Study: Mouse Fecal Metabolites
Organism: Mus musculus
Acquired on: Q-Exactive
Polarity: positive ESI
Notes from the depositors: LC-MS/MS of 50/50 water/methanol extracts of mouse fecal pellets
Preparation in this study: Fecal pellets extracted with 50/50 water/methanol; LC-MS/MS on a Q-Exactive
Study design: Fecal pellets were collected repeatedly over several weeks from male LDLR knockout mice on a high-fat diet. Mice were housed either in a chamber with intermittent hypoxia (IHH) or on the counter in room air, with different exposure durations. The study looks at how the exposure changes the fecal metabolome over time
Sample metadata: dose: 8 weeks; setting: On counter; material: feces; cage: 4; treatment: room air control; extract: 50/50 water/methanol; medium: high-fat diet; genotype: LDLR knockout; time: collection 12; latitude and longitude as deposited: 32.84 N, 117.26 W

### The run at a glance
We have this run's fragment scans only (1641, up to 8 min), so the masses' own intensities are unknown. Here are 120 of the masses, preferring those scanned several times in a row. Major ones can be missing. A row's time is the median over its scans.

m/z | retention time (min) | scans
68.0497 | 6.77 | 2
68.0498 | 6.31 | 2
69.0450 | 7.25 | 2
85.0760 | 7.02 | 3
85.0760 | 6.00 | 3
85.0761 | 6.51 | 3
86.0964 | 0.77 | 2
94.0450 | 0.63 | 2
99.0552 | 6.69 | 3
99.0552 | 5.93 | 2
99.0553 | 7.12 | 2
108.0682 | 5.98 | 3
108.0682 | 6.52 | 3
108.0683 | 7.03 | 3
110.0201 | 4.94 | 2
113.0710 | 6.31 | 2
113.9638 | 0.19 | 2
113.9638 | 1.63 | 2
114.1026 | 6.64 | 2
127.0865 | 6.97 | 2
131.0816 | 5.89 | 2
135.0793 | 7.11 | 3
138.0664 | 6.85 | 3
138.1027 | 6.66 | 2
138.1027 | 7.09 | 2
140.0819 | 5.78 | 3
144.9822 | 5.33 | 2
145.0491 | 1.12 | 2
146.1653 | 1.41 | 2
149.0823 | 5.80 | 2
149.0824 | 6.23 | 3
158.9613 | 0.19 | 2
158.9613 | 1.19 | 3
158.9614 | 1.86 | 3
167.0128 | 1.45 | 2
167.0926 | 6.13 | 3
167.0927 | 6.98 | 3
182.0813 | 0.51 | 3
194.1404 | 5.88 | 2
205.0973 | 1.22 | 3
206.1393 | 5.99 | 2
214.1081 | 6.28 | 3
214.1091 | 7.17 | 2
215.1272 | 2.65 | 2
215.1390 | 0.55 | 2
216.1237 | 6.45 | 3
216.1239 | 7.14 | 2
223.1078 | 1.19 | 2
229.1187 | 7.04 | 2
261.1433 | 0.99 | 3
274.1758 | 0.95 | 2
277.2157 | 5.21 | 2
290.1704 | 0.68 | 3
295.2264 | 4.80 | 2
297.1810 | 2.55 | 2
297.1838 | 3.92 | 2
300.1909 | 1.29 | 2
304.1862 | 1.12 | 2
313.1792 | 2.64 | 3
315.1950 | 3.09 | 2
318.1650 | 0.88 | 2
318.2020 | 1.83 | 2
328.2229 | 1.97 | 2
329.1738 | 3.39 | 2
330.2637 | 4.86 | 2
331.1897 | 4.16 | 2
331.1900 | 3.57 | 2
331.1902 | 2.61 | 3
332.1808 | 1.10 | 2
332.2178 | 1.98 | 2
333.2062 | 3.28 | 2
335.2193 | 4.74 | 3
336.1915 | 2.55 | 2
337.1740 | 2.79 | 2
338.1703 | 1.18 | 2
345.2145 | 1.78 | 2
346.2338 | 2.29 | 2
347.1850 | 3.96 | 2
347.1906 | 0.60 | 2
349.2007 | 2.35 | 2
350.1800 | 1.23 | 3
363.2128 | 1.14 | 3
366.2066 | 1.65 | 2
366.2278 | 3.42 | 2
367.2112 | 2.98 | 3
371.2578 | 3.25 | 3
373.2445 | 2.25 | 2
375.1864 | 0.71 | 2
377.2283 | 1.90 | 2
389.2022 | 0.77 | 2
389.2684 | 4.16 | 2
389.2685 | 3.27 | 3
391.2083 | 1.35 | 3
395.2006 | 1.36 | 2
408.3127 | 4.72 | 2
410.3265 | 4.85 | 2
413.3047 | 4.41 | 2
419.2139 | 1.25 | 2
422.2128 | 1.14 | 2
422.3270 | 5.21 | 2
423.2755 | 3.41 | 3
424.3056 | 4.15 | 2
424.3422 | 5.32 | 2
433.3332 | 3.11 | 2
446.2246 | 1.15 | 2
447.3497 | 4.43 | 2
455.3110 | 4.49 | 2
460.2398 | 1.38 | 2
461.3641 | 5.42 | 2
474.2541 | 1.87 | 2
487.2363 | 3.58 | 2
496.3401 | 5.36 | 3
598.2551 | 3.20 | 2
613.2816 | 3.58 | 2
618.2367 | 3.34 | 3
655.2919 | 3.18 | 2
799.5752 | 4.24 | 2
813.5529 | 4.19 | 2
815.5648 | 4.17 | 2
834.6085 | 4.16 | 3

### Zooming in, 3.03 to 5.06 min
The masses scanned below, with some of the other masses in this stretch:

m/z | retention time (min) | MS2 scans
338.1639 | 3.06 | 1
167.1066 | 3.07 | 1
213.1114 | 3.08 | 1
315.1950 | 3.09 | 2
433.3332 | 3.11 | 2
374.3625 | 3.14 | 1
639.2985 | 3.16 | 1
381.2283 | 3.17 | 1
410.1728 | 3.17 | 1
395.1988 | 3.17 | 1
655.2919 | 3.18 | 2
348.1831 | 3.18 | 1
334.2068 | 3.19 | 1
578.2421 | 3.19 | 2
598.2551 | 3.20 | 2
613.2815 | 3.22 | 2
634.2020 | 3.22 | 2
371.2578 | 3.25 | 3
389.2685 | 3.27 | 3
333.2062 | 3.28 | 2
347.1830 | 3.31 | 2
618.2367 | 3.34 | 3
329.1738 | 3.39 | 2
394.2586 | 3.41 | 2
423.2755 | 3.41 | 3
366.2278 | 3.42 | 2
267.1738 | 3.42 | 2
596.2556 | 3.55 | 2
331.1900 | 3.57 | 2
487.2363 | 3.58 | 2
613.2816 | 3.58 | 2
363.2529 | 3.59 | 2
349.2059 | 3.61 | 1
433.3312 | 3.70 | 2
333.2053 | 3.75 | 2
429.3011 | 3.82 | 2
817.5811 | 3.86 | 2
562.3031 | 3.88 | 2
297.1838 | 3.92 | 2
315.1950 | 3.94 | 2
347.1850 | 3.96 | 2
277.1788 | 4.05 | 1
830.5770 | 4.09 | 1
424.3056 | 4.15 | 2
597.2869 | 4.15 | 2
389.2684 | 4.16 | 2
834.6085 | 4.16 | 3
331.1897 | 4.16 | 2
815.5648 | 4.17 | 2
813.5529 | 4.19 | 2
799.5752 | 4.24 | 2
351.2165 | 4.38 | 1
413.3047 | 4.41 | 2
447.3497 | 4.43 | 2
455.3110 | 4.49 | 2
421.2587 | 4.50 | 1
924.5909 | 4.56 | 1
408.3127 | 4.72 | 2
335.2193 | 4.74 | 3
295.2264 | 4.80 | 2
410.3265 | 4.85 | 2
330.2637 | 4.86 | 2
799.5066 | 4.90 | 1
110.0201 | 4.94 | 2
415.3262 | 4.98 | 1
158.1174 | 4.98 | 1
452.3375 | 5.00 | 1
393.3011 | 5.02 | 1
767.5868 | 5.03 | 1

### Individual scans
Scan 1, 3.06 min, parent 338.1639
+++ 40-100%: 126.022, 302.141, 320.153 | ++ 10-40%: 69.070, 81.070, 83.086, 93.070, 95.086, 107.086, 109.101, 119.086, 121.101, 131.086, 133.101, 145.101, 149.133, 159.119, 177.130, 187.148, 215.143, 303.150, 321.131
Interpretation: C14H28NO6S+; most likely C14H27NO6S as [M+H]+. No structure assigned. (p = 0.90).
Possible structures for C14H27NO6S [M+H]+ (probability): O=C(O)CCCCCCCCCCC(=O)NCCS(=O)(=O)O (in silico), p=0.18 | none of these, p=0.82
Peak assignments: 320.153 C14H26NO5S+ loss of H2O | 302.141 C14H24NO4S+ loss of 2 H2O | 177.130 C9H21OS+ | 149.133 C11H17+ | 145.101 C11H13+ | 133.101 C10H13+ | 131.086 C10H11+ | 126.022 C2H8NO3S+ | 121.101 C9H13+ | 119.086 C9H11+ | 109.101 C8H13+ | 107.086 C8H11+ | 95.086 C7H11+ | 93.070 C7H9+ | 83.086 C6H11+ | 81.070 C6H9+ | 69.070 C5H9+

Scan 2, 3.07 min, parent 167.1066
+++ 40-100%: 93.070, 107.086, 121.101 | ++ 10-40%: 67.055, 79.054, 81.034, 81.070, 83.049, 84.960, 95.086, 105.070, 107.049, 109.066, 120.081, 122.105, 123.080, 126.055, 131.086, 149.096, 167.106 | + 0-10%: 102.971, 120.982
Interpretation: Mass differences fit H2O to 149.096, 2 H2O to 131.086, CH2O2 to 121.101, C2H4O2 to 107.086. Candidate ion formulas, none certain: C10H15O2+, score 0.88. Top candidate: [M+H]+ of C10H14O2. Assuming C10H15O2+: assigned product ions: 149.096 C10H13O+, 131.086 C10H11+, 123.080 C8H11O+, 121.101 C9H13+, 109.066 C7H9O+, 107.086 C8H11+, 107.049 C7H7O+, 105.070 C8H9+, 95.086 C7H11+, 93.070 C7H9+, 83.049 C5H7O+, 81.070 C6H9+, 81.034 C5H5O+, 79.054 C6H7+, 67.055 C5H7+. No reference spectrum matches.

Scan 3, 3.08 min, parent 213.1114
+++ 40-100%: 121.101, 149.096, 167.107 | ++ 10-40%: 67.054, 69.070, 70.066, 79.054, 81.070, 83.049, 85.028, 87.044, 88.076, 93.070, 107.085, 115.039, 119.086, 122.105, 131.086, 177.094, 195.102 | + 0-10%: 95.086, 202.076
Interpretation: Mass differences fit H2O to 195.102, CH2O2 to 167.107, CH2O2 + H2O to 149.096, C6H10O4 to 67.054. Small ions: 121.101 C9H13+, 119.086 C9H11+, 115.039 C5H7O3+, 107.085 C8H11+, 95.086 C7H11+, 93.070 C7H9+, 88.076 C4H10NO+, 87.044 C4H7O2+, 85.028 C4H5O2+, 81.070 C6H9+, 79.054 C6H7+, 70.066 C4H8N+, 69.070 C5H9+, 67.054 C5H7+. No confident formula. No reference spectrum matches.

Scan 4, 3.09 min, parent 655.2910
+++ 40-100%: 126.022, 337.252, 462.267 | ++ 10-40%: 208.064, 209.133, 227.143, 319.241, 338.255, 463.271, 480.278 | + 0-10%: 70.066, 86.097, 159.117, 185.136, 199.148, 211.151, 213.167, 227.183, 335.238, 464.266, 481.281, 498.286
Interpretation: C28H51N2O11S2+; most likely C28H47NO11S2 as [M+NH4]+. No structure assigned. (p = 0.75). Class: Steroids and steroid derivatives.
Peak assignments: 227.183 C14H27S+ | 227.143 C16H19O+ | 213.167 C13H25S+ | 211.151 C13H23S+ | 208.064 C7H14NO4S+ | 199.148 C15H19+ | 185.136 C11H21S+ | 159.117 C12H15+ | 126.022 C2H8NO3S+ | 86.097 C5H12N+ | 70.066 C4H8N+

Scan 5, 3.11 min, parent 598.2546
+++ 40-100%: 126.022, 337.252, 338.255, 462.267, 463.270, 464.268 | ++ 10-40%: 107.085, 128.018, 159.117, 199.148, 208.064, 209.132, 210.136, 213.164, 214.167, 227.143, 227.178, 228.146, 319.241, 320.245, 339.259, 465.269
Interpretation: Small ions: 159.117 C12H15+, 107.085 C8H11+. No confident formula. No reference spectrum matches.

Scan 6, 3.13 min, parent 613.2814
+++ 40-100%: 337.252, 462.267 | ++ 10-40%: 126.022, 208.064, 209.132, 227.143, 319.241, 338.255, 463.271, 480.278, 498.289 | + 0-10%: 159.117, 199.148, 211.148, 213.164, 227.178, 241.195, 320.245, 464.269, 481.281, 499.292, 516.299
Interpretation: [M+NH4]+ of C26H45NO10S2; a weak lead is 3-Sulfocholyltaurine, CC(CCC(=O)NCCS(=O)(=O)O)C1CCC2C3C(O)CC4CC(OS(=O)(=O)O)CCC4(C)C3CC(O)C12C or something close to it. (p = 0.52). Class: Steroids and steroid derivatives.
Possible structures for C26H45NO10S2 [M+NH4]+ (probability): 3-Sulfocholyltaurine, CC(CCC(=O)NCCS(=O)(=O)O)C1CCC2C3C(O)CC4CC(OS(=O)(=O)O)CCC4(C)C3CC(O)C12C, p=0.23 | CC(CCC(=O)NCCS(=O)(=O)O)C1CCC2C3C(OS(=O)(=O)O)CC4CC(O)CCC4(C)C3CC(O)C12C, p=0.14 | CC(CCC(=O)NCCS(=O)(=O)O)C1CCC2C3C(O)CC4CC(O)CCC4(C)C3CC(OS(=O)(=O)O)C12C (in silico), p=0.03 | none of these, p=0.60
Peak assignments: 516.299 C26H46NO7S+ loss of H3NO3S | 498.289 C23H48NO6S2+ | 241.195 C18H25+ | 227.178 C17H23+ | 227.143 C16H19O+ | 213.164 C16H21+ | 211.148 C16H19+ | 208.064 C7H14NO4S+ | 199.148 C15H19+ | 159.117 C12H15+ | 126.022 C2H8NO3S+

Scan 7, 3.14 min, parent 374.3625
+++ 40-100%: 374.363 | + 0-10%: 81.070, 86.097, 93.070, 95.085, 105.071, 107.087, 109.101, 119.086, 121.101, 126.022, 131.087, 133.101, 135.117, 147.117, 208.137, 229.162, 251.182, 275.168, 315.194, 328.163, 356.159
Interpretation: Tentative composition C22H48NO3+. The call may need more than this one scan.

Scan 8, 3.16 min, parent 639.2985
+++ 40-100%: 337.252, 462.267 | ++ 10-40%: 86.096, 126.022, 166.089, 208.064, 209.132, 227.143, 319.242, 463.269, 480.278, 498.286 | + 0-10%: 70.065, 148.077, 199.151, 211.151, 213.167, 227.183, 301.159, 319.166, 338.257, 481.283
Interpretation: Tentative composition C28H51N2O10S2+. (p = 0.59).
Possible structures for C28H50N2O10S2 [M+H]+ (probability): CC(CCC(=O)NCCS(=O)(=O)O)C1CCC2C3C(O)CC4CC(OS(=O)(=O)OCCN)CCC4(C)C3CC(O)C12C (in silico), p=0.10 | none of these, p=0.90
Peak assignments: 498.286 C26H44NO6S+ | 319.166 C17H23N2O4+ | 227.183 C14H27S+ | 227.143 C16H19O+ | 213.167 C13H25S+ | 211.151 C13H23S+ | 208.064 C7H14NO4S+ | 199.151 C12H23S+ | 166.089 C6H16NO2S+ | 126.022 C2H8NO3S+ | 86.096 C5H12N+ | 70.065 C4H8N+

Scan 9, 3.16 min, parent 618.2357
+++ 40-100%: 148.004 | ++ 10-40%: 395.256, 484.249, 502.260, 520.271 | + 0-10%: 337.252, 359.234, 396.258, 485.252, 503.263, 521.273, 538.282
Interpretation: [M+Na]+ of C26H45NO10S2; a weak lead is 3-Sulfocholyltaurine, CC(CCC(=O)NCCS(=O)(=O)O)C1CCC2C3C(O)CC4CC(OS(=O)(=O)O)CCC4(C)C3CC(O)C12C or something close to it. (p = 0.52). Class: Steroids and steroid derivatives.
Possible structures for C26H45NO10S2 [M+Na]+ (probability): 3-Sulfocholyltaurine, CC(CCC(=O)NCCS(=O)(=O)O)C1CCC2C3C(O)CC4CC(OS(=O)(=O)O)CCC4(C)C3CC(O)C12C, p=0.14 | CC(CCC(=O)NCCS(=O)(=O)O)C1CCC2C3C(OS(=O)(=O)O)CC4CC(O)CCC4(C)C3CC(O)C12C, p=0.09 | CC(CCC(=O)NCCS(=O)(=O)O)C1CCC2C3C(OS(=O)(=O)O)C(O)C4CC(O)CCC4(C)C3CCC12C, p=0.07 | none of these, p=0.70
Peak assignments: 538.282 C26H45NNaO7S+ loss of SO3 | 520.271 C26H43NNaO6S+ loss of H2O4S

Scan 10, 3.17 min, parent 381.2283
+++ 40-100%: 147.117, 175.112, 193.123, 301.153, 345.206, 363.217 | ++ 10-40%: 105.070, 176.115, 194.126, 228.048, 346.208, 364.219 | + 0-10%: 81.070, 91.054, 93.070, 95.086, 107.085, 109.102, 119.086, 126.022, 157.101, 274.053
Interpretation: C21H33O6+; most likely C21H32O6 as [M+H]+. No structure assigned. (p = 0.74).
Peak assignments: 363.217 C21H31O5+ loss of H2O | 345.206 C21H29O4+ loss of 2 H2O | 193.123 C12H17O2+ | 175.112 C12H15O+ | 157.101 C12H13+ | 147.117 C11H15+ | 119.086 C9H11+ | 109.102 C8H13+ | 107.085 C8H11+ | 105.070 C8H9+ | 95.086 C7H11+ | 93.070 C7H9+ | 91.054 C7H7+ | 81.070 C6H9+

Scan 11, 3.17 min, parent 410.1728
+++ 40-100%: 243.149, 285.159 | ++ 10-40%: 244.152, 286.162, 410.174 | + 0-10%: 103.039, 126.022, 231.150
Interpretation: Tentative composition C19H28N3O5S+. (p = 0.58).
Peak assignments: 410.174 precursor | 285.159 C17H21N2O2+ | 243.149 C15H19N2O+ | 231.150 C14H19N2O+ | 126.022 C2H8NO3S+ | 103.039 C4H7O3+

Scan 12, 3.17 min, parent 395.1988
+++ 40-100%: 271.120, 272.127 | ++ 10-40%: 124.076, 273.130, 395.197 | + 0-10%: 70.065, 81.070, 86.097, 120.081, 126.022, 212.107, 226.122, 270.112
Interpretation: Tentative composition C23H27N2O4+. (p = 0.81).
Peak assignments: 395.197 precursor | 272.127 C16H18NO3+ | 271.120 C16H17NO3+• | 270.112 C16H16NO3+ | 226.122 C15H16NO+ | 212.107 C14H14NO+ | 124.076 C7H10NO+ | 120.081 C8H10N+ | 86.097 C5H12N+ | 81.070 C6H9+ | 70.065 C4H8N+

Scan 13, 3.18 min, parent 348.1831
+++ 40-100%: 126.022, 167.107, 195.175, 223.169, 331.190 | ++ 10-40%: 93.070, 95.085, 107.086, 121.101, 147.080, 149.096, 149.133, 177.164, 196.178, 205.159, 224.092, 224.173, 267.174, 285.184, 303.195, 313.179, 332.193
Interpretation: Small ions: 149.133 C11H17+, 121.101 C9H13+, 107.086 C8H11+, 95.085 C7H11+, 93.070 C7H9+. No confident formula. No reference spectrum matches.

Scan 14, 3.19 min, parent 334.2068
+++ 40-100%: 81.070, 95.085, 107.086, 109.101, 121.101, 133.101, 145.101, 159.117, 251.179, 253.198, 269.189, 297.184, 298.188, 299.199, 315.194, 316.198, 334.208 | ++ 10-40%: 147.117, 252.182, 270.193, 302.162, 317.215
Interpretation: Tentative composition C20H29O4+. What was isolated is the M+1 isotope of that ion. (p = 0.79)

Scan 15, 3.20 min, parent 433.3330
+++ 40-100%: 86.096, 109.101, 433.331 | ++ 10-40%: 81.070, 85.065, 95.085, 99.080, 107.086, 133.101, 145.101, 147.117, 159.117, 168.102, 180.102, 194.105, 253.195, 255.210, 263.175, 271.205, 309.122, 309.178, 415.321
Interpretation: Mass differences fit H2O to 415.321. Small ions: 159.117 C12H15+, 147.117 C11H15+, 145.101 C11H13+, 133.101 C10H13+, 109.101 C8H13+, 107.086 C8H11+, 95.085 C7H11+, 86.096 C5H12N+, 81.070 C6H9+. Possible markers: 86.096 (leucine or isoleucine immonium). No confident formula. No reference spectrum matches.

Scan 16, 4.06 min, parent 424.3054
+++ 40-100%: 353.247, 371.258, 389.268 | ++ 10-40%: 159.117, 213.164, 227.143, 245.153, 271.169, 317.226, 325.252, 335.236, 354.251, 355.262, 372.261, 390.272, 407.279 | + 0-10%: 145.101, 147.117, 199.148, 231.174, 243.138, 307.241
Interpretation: Likely 3-alpha-7-beta-12-keto, CC(CCC(=O)O)C1CCC2C3C(O)CC4CC(O)CCC4(C)C3CC(=O)C12C or a close isomer (C24H38O5, [M+NH4]+). (p = 0.84). Class: Steroids and steroid derivatives.
Possible structures for C24H38O5 [M+NH4]+ (probability): 3-alpha-7-beta-12-keto, CC(CCC(=O)O)C1CCC2C3C(O)CC4CC(O)CCC4(C)C3CC(=O)C12C, p=0.46 | CC(CCC(=O)O)C1CCC2C3C(=O)C(O)C4CC(O)CCC4(C)C3CCC12C, p=0.05 | 3alpha,12beta-Dihydroxy-11-oxo-5beta-cholan-24-oic Acid, CC(CCC(=O)O)C1CCC2C3CCC4CC(O)CCC4(C)C3C(=O)C(O)C12C, p=0.04 | CC(CCC(=O)O)C1CCC2C3OC(=O)CC4CC(O)CCC4(C)C3CCC12C, p=0.03 | CC(CCC(=O)O)C1CC(=O)C2C3CCC4CC(O)CCC4(C)C3CC(O)C12C, p=0.03 | none of these, p=0.39
Peak assignments: 407.279 C24H39O5+ loss of NH3 | 389.268 C24H37O4+ loss of H2O + NH3 | 371.258 C24H35O3+ loss of 2 H2O + NH3 | 353.247 C24H33O2+ | 335.236 C24H31O+ | 325.252 C23H33O+ | 307.241 C23H31+ | 231.174 C16H23O+ | 227.143 C16H19O+ | 213.164 C16H21+ | 199.148 C15H19+ | 159.117 C12H15+ | 147.117 C11H15+ | 145.101 C11H13+

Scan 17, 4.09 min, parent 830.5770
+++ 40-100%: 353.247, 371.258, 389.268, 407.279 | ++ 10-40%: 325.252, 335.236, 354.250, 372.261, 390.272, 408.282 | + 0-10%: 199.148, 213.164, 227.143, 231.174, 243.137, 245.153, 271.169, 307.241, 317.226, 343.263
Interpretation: Comes out with scan 16, and the two masses fit one molecule, C24H38O5, as [M+NH4]+ there and [2M+NH4]+ here. So this ion is probably C48H80NO10+.
Peak assignments: 407.279 C24H39O5+ | 389.268 C24H37O4+ | 371.258 C24H35O3+ | 353.247 C24H33O2+ | 343.263 C23H35O2+ | 335.236 C24H31O+ | 325.252 C23H33O+ | 317.226 C24H29+ | 307.241 C23H31+ | 271.169 C18H23O2+ | 245.153 C16H21O2+ | 243.137 C16H19O2+ | 231.174 C16H23O+ | 227.143 C16H19O+ | 213.164 C16H21+ | 199.148 C15H19+

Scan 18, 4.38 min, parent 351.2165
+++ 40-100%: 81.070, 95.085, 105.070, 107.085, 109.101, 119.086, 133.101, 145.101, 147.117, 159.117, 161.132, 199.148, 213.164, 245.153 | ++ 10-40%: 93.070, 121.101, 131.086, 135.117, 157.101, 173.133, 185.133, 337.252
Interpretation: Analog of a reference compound (CC1=CC(=O)C(=O)C(C)CC(CO)C(C)CC2C=C(C)C2CC1); mass difference +31.9898, +O2. Formula C20H30O5, [M+H]+. The link is tentative.
Peak assignments: 245.153 C16H21O2+ | 213.164 C16H21+ | 199.148 C15H19+ | 185.133 C14H17+ | 173.133 C13H17+ | 161.132 C12H17+ | 159.117 C12H15+ | 157.101 C12H13+ | 147.117 C11H15+ | 145.101 C11H13+ | 135.117 C10H15+ | 133.101 C10H13+ | 131.086 C10H11+ | 121.101 C9H13+ | 119.086 C9H11+ | 109.101 C8H13+ | 107.085 C8H11+ | 105.070 C8H9+ | 95.085 C7H11+ | 93.070 C7H9+ | 81.070 C6H9+

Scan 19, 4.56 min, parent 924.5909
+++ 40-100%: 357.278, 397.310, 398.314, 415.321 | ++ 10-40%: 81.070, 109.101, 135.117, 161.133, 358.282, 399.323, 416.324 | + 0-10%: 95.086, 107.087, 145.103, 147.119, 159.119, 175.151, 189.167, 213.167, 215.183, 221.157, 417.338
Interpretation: Small ions: 161.133 C12H17+, 135.117 C10H15+, 109.101 C8H13+, 95.086 C7H11+, 81.070 C6H9+. No confident formula. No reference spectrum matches.

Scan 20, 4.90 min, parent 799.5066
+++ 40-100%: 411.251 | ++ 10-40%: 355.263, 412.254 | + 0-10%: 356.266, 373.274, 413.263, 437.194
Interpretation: Tentative composition C48H72NaO8+. (p = 0.81) Class: Steroids and steroid derivatives.

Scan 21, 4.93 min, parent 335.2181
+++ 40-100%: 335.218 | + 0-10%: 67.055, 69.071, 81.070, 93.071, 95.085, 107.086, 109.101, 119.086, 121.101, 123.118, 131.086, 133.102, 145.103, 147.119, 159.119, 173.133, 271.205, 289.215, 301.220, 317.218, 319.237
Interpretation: C18H32NaO4+; most likely C18H32O4 as [M+Na]+. No structure assigned. Another ion of the same compound would help confirm this. (p = 0.92).
Peak assignments: 335.218 precursor | 289.215 C17H30NaO2+ loss of CH2O2 | 173.133 C13H17+ | 133.102 C10H13+ | 131.086 C10H11+ | 121.101 C9H13+ | 119.086 C9H11+ | 109.101 C8H13+ | 107.086 C8H11+ | 95.085 C7H11+ | 93.071 C7H9+ | 81.070 C6H9+ | 69.071 C5H9+ | 67.055 C5H7+

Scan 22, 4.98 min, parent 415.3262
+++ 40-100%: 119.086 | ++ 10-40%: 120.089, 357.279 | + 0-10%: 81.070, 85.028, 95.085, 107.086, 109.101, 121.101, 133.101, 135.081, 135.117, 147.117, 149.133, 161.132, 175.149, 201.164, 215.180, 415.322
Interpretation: Small ions: 161.132 C12H17+, 147.117 C11H15+, 135.117 C10H15+, 121.101 C9H13+, 119.086 C9H11+, 109.101 C8H13+, 107.086 C8H11+, 95.085 C7H11+, 81.070 C6H9+. No confident formula. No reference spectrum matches.

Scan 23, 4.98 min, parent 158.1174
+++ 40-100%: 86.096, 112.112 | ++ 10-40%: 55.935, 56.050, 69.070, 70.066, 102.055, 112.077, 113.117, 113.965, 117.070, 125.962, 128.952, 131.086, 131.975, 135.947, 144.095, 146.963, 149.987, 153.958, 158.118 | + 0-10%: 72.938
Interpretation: C8H16NO2+; most likely C8H15NO2 as [M+H]+. No structure assigned.

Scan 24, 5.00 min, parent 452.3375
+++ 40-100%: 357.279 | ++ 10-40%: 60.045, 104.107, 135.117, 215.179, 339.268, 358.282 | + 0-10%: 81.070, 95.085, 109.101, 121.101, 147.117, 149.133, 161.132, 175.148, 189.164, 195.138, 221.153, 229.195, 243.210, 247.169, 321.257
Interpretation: C26H46NO5+; most likely C26H42O5 as [M+NH4]+. No structure assigned. (p = 0.94). Class: Steroids and steroid derivatives.
Possible structures for C26H42O5 [M+NH4]+ (probability): CC(=O)OC1CC2CC(O)CCC2(C)C2CCC3(C)C(C(C)CCC(=O)O)CCC3C12, p=0.11 | CC(=O)OC1CCC2(C)C(CCC3C2CC(O)C2(C)C(C(C)CCC(=O)O)CCC32)C1, p=0.10 | CC(=O)OC1CCC2(C)C(C1)CC(O)C1C2CCC2(C)C(C(C)CCC(=O)O)CCC12, p=0.09 | CC(=O)OC1CC2C(CCC3CC(O)CCC32C)C2CCC(C(C)CCC(=O)O)C12C, p=0.05 | none of these, p=0.65
Peak assignments: 357.279 C24H37O2+ | 339.268 C24H35O+ | 321.257 C24H33+ | 247.169 C16H23O2+ | 243.210 C18H27+ | 229.195 C17H25+ | 221.153 C14H21O2+ | 215.179 C16H23+ | 195.138 C12H19O2+ | 189.164 C14H21+ | 175.148 C13H19+ | 161.132 C12H17+ | 149.133 C11H17+ | 147.117 C11H15+ | 135.117 C10H15+ | 121.101 C9H13+ | 109.101 C8H13+ | 95.085 C7H11+ | 81.070 C6H9+

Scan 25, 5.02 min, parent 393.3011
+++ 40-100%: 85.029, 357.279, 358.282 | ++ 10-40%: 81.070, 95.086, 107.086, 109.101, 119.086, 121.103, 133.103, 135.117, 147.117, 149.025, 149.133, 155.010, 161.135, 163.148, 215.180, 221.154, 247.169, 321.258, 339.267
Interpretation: C24H41O4+; most likely C24H40O4 as [M+H]+. No structure assigned. (p = 0.92). Class: Steroids and steroid derivatives.
Possible structures (probability): Hyodeoxycholic acid, CC(CCC(=O)O)C1CCC2C3CC(O)C4CC(O)CCC4(C)C3CCC12C as [M+H]+, p=0.07 | 1beta,3alpha-Dihydroxy-5beta-cholan-24-oic Acid, CC(CCC(=O)O)C1CCC2C3CCC4CC(O)CC(O)C4(C)C3CCC12C as [M+H]+, p=0.06 | Deoxycholic acid, CC(CCC(=O)O)C1CCC2C3CCC4CC(O)CCC4(C)C3CC(O)C12C as [M+H]+, p=0.06 | CC(CCC(=O)O)C1CCC(C)C2C(O)CC3CC(O)CCC3(C)C2CC(O)C1 as [M+H-H2O]+, p=0.06 | CC(CCC(=O)O)C1CCC2C3CCC4CC(O)CCC4(C)C3C(O)CC12C as [M+H]+, p=0.05 | none of these, p=0.70
Peak assignments: 357.279 C24H37O2+ loss of 2 H2O | 339.267 C24H35O+ loss of 3 H2O | 321.258 C24H33+ | 247.169 C16H23O2+ | 221.154 C14H21O2+ | 215.180 C16H23+ | 163.148 C12H19+ | 149.133 C11H17+ | 147.117 C11H15+ | 135.117 C10H15+ | 119.086 C9H11+ | 109.101 C8H13+ | 107.086 C8H11+ | 95.086 C7H11+ | 85.029 C4H5O2+ | 81.070 C6H9+

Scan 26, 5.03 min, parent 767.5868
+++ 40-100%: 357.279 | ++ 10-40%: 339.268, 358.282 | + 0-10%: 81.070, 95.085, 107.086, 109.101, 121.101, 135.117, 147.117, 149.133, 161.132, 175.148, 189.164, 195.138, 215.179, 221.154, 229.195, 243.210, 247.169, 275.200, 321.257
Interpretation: Tentative composition C48H79O7+. Another ion of the same compound would help confirm this. (p = 0.89).
Peak assignments: 357.279 C24H37O2+ | 339.268 C24H35O+ | 321.257 C24H33+ | 275.200 C18H27O2+ | 247.169 C16H23O2+ | 243.210 C18H27+ | 229.195 C17H25+ | 221.154 C14H21O2+ | 215.179 C16H23+ | 195.138 C12H19O2+ | 189.164 C14H21+ | 175.148 C13H19+ | 161.132 C12H17+ | 149.133 C11H17+ | 147.117 C11H15+ | 135.117 C10H15+ | 121.101 C9H13+ | 109.101 C8H13+ | 107.086 C8H11+ | 95.085 C7H11+ | 81.070 C6H9+

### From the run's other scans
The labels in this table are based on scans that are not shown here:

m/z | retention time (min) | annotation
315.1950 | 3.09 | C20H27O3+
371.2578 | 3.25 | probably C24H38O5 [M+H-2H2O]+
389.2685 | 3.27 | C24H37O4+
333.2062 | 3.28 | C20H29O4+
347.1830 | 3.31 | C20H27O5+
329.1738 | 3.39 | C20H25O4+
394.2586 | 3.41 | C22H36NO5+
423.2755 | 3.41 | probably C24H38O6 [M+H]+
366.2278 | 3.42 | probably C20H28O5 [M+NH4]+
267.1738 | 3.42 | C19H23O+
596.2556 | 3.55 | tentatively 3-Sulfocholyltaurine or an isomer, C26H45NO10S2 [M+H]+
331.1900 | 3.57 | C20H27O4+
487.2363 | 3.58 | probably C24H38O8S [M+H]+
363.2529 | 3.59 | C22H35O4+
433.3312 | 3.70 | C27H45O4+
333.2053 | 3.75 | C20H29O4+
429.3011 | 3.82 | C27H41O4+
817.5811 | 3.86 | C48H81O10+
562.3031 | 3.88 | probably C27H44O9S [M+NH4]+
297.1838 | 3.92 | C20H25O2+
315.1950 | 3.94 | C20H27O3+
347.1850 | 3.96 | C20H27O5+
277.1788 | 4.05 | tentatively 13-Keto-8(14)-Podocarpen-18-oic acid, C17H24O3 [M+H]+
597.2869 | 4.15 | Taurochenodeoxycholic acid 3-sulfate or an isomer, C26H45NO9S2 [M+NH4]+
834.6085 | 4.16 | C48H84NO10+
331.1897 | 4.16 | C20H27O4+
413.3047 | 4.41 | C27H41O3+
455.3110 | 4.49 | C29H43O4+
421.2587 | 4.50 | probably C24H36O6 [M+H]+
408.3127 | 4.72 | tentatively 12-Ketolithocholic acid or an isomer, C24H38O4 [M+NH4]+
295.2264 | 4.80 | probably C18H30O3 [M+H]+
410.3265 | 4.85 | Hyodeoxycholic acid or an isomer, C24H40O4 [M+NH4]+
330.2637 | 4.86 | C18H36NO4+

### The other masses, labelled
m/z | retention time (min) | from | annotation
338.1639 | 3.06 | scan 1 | probably C14H27NO6S [M+H]+
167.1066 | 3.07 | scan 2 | unknown
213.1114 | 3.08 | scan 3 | unknown
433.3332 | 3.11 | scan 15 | unknown
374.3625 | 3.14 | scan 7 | tentatively C22H48NO3+
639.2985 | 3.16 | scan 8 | tentatively C28H51N2O10S2+
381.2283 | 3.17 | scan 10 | probably C21H32O6 [M+H]+
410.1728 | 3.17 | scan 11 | tentatively C19H28N3O5S+
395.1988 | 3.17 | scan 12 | tentatively C23H27N2O4+
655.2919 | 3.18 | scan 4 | probably C28H47NO11S2 [M+NH4]+
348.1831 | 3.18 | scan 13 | unknown
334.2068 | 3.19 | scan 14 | perhaps an isotope peak of C20H29O4+
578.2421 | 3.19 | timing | probably [M+H-H2O]+ of the molecule that gives 613.2815 (tentatively 3-Sulfocholyltaurine or an isomer)
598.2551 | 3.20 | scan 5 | unknown
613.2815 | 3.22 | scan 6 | tentatively 3-Sulfocholyltaurine or an isomer, C26H45NO10S2 [M+NH4]+
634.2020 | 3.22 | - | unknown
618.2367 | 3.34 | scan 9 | tentatively 3-Sulfocholyltaurine or an isomer, C26H45NO10S2 [M+Na]+
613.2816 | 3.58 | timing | probably [M+NH4]+ of the molecule that gives 596.2556 (tentatively 3-Sulfocholyltaurine or an isomer)
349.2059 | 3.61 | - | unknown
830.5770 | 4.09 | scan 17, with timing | probably [2M+NH4]+ of the molecule that gives 424.3056 (likely 3-alpha-7-beta-12-keto or an isomer)
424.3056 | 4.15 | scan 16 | likely 3-alpha-7-beta-12-keto or an isomer, C24H38O5 [M+NH4]+
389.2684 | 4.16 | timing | probably [M+H-H2O]+ of the molecule that gives 424.3056 (likely 3-alpha-7-beta-12-keto or an isomer)
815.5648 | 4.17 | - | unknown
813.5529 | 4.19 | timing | probably [2M+H]+ of the molecule that gives 424.3056 (likely 3-alpha-7-beta-12-keto or an isomer)
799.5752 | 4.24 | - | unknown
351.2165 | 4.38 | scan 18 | probably C20H30O5 [M+H]+
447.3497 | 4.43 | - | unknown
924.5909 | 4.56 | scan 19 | unknown
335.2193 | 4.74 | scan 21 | probably C18H32O4 [M+Na]+
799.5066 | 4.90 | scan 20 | tentatively C48H72NaO8+
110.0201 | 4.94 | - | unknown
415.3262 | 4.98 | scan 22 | unknown
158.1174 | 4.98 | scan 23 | probably C8H15NO2 [M+H]+
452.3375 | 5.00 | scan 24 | probably C26H42O5 [M+NH4]+
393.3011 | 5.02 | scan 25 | probably C24H40O4 [M+H]+
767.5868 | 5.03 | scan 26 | tentatively C48H79O7+

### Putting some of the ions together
- At 3.22 min, 2 masses probably come from one molecule, tentatively 3-Sulfocholyltaurine or an isomer (C26H45NO10S2): 613.2815 [M+NH4]+ and 578.2421 [M+H-H2O]+.
- At 3.55 min, 2 masses probably come from one molecule, tentatively 3-Sulfocholyltaurine or an isomer (C26H45NO10S2): 596.2556 [M+H]+ and 613.2816 [M+NH4]+.
- At 4.15 min, 4 masses probably come from one molecule, likely 3-alpha-7-beta-12-keto or an isomer (C24H38O5): 424.3056 [M+NH4]+, 389.2684 [M+H-H2O]+, 813.5529 [2M+H]+ and 830.5770 [2M+NH4]+.